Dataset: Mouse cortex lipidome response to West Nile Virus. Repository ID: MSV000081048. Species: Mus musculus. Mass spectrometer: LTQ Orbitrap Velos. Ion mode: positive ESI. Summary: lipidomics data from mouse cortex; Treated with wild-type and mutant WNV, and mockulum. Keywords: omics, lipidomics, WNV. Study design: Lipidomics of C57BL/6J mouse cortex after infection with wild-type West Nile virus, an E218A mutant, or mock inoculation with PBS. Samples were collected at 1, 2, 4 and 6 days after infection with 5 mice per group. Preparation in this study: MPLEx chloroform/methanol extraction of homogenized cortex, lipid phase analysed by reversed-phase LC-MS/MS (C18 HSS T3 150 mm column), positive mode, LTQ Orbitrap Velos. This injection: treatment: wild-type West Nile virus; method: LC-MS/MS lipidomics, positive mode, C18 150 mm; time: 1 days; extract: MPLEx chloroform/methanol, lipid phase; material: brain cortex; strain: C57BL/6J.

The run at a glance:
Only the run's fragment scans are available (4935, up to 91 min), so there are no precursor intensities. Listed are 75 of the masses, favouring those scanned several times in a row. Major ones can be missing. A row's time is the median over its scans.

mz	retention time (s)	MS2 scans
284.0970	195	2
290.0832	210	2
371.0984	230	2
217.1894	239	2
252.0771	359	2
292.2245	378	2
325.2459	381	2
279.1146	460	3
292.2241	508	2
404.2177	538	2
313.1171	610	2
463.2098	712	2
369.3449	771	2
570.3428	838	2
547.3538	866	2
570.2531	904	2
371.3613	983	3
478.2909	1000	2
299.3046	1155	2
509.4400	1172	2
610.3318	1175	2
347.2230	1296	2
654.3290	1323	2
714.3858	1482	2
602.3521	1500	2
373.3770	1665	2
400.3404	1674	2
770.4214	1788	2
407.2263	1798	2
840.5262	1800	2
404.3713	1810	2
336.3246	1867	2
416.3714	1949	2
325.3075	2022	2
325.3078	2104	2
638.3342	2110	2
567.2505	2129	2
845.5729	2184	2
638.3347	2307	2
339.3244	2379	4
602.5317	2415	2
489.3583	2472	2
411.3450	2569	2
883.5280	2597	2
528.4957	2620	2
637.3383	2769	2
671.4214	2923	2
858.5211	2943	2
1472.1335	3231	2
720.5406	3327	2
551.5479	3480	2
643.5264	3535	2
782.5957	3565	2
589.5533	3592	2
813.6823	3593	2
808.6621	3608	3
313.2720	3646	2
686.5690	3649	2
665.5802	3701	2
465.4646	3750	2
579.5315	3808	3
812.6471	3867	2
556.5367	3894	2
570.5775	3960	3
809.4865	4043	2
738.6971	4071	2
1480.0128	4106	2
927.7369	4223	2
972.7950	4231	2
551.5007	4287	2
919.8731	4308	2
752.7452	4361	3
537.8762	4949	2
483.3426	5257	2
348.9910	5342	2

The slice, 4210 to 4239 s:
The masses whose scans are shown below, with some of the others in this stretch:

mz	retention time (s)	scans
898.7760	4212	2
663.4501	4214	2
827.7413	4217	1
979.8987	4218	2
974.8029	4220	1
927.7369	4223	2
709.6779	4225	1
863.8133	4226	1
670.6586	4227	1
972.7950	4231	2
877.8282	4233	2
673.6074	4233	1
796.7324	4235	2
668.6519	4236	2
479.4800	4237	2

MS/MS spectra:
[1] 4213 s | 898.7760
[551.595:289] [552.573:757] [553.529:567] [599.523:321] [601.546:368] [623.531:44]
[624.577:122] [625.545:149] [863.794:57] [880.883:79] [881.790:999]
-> Ion formula probably C57H104NO6+. This scan alone may not settle the call.

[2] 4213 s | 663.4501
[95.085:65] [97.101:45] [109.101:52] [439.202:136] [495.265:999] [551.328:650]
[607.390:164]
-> [M+H]+ of C42H63O4P, probably Tris(2,4-di-tert-butylphenyl)phosphate, CC(C)(C)c1ccc(OP(=O)(Oc2ccc(C(C)(C)C)cc2C(C)(C)C)Oc2ccc(C(C)(C)C)cc2C(C)(C)C)c(C(C)(C)C)c1. Estimated probability 0.79. Class: Organic phosphoric acids and derivatives.
Ranked candidates for C42H63O4P [M+H]+: Tris(2,4-di-tert-butylphenyl)phosphate, CC(C)(C)c1ccc(OP(=O)(Oc2ccc(C(C)(C)C)cc2C(C)(C)C)Oc2ccc(C(C)(C)C)cc2C(C)(C)C)c(C(C)(C)C)c1: 0.79; tris(3,5-ditert-butylphenyl) phosphate, CC(C)(C)c1cc(OP(=O)(Oc2cc(C(C)(C)C)cc(C(C)(C)C)c2)Oc2cc(C(C)(C)C)cc(C(C)(C)C)c2)cc(C(C)(C)C)c1: 0.04; none of these: 0.17
Fragment ions: 95.085 = C7H11+; 97.101 = C7H13+; 109.101 = C8H13+; 439.202 = C26H32O4P+; 495.265 = C30H40O4P+; 551.328 = C34H48O4P+; 607.390 = C38H56O4P+ loss of C4H8

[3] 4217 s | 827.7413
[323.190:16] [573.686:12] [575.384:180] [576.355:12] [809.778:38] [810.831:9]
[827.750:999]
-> Ion formula probably C52H100NaO5+. This ion alone may not settle the call.

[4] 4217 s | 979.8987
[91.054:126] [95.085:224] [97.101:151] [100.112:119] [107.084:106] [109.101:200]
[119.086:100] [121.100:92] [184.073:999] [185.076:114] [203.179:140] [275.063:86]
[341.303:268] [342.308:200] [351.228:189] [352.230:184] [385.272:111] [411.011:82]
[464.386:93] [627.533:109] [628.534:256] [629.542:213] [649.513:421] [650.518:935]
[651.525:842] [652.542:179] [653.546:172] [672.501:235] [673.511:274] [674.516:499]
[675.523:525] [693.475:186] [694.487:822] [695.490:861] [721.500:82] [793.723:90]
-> By mass alone: 119.086 C9H11+, 109.101 C8H13+, 100.112 C6H14N+, 97.101 C7H13+, 95.085 C7H11+, 91.054 C7H7+. No formula scored well. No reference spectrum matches.

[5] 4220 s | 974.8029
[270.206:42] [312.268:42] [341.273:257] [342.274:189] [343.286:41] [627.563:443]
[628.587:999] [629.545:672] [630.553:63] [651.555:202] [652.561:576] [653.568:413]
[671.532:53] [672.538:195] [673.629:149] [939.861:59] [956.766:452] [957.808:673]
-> Ion formula probably C63H106NO6+. The selected precursor is its M+2 isotope peak. Estimated probability 0.60.

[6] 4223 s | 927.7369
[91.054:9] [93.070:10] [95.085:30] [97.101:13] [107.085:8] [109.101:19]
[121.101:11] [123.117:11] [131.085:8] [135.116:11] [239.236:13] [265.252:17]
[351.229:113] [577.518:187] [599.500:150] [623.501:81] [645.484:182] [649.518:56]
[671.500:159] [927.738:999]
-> Ion formula probably C59H100NaO6+.
Fragment ions: 91.054 = C7H7+; 93.070 = C7H9+; 95.085 = C7H11+; 97.101 = C7H13+; 107.085 = C8H11+; 109.101 = C8H13+; 121.101 = C9H13+; 123.117 = C9H15+; 131.085 = C10H11+; 135.116 = C10H15+; 239.236 = C16H31O+; 265.252 = C18H33O+; 351.229 = C22H32NaO2+; 671.500 = C43H68NaO4+; 927.738 = C59H100NaO6+ (precursor)

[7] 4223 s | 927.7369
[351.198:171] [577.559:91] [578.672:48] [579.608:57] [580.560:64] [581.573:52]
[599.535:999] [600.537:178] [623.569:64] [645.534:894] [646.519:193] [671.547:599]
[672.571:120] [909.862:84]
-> Composition C59H100NaO6+; not identified further. This scan alone may not settle the call.

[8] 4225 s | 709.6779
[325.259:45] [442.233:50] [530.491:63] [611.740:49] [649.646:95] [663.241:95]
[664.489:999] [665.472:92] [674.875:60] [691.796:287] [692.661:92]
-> Ion formula probably C44H89N2O4+. This ion alone may not settle the call. Much of the strong signal is not assigned to this ion.

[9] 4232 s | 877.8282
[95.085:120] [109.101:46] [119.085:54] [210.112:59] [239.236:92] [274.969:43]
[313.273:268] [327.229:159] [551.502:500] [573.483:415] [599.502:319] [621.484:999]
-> Ion formula probably C55H109N2O5+. This ion alone may not settle the call.

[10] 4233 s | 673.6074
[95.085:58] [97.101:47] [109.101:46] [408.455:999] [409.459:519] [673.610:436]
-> Ion formula probably C42H82NaO4+. This ion alone may not settle the call.

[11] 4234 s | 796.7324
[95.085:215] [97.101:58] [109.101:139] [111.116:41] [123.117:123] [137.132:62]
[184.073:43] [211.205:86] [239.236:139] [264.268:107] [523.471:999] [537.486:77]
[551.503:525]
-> Lipid: TG 46:0 (C49H94O6, [M+NH4]+). Sum composition; the individual chains are not resolved.
Fragment ions: 95.085 = C7H11+; 97.101 = C7H13+; 109.101 = C8H13+; 111.116 = C8H15+; 123.117 = C9H15+; 137.132 = C10H17+; 211.205 = C14H27O+; 239.236 = C16H31O+; 264.268 = C18H34N+; 523.471 = C33H63O4+; 537.486 = C34H65O4+; 551.503 = C35H67O4+

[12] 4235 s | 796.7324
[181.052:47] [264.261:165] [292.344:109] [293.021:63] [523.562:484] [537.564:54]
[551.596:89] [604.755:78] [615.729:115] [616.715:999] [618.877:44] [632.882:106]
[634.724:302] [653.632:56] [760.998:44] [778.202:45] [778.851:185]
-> Composition C49H98NO6+; not identified further. This scan alone may not settle the call.

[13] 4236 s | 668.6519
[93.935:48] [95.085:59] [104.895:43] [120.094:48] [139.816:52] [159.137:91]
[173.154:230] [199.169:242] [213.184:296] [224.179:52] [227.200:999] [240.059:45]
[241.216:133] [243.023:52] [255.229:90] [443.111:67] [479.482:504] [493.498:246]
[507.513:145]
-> Ion formula probably C42H86NO4+. Estimated probability 0.73.
Fragment ions: 95.085 = C7H11+; 159.137 = C9H19O2+; 173.154 = C10H21O2+; 199.169 = C12H23O2+; 213.184 = C13H25O2+; 227.200 = C14H27O2+; 241.216 = C15H29O2+; 479.482 = C32H63O2+; 493.498 = C33H65O2+; 507.513 = C34H67O2+

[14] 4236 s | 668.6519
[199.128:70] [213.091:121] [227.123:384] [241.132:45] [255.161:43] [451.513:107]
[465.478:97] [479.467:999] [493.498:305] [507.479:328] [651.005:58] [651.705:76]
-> Ion formula probably C42H86NO4+. Estimated probability 0.70.
Fragment ions: 493.498 = C33H65O2+

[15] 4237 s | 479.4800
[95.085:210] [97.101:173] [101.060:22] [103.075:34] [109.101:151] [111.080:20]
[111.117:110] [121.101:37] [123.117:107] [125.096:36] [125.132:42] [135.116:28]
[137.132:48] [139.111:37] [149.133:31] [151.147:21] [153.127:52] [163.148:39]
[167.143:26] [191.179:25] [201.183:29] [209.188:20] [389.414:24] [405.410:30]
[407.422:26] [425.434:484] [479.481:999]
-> Ion formula probably C32H63O2+. Estimated probability 0.58.
Fragment ions: 95.085 = C7H11+; 97.101 = C7H13+; 101.060 = C5H9O2+; 103.075 = C5H11O2+; 109.101 = C8H13+; 111.080 = C7H11O+; 111.117 = C8H15+; 121.101 = C9H13+; 123.117 = C9H15+; 125.096 = C8H13O+; 125.132 = C9H17+; 135.116 = C10H15+; 137.132 = C10H17+; 139.111 = C9H15O+; 149.133 = C11H17+; 151.147 = C11H19+; 153.127 = C10H17O+; 163.148 = C12H19+; 167.143 = C11H19O+; 191.179 = C14H23+; 389.414 = C28H53+ loss of C4H10O2; 405.410 = C28H53O+ loss of C4H10O; 425.434 = C28H57O2+ loss of C4H6; 479.481 = C32H63O2+ (precursor)

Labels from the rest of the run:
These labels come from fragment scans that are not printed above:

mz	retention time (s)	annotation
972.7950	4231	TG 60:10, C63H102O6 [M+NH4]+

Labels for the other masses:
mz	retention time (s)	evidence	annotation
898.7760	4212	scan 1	tentatively C57H104NO6+
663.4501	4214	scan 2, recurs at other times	likely Tris(2,4-di-tert-butylphenyl)phosphate, C42H63O4P [M+H]+, usually a lab contaminant (perhaps background, or a peak's tail)
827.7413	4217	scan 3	tentatively C52H100NaO5+
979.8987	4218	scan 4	unassigned
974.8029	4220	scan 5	perhaps an isotope peak of C63H106NO6+
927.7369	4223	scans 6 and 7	tentatively C59H100NaO6+
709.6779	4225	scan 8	tentatively C44H89N2O4+ (the spectrum may be mixed)
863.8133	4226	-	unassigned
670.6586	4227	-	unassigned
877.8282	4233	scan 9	tentatively C55H109N2O5+
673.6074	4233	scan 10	tentatively C42H82NaO4+
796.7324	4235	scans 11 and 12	TG 46:0, C49H94O6 [M+NH4]+
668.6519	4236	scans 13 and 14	tentatively C42H86NO4+
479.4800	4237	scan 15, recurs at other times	tentatively C32H63O2+ (perhaps background, or a peak's tail)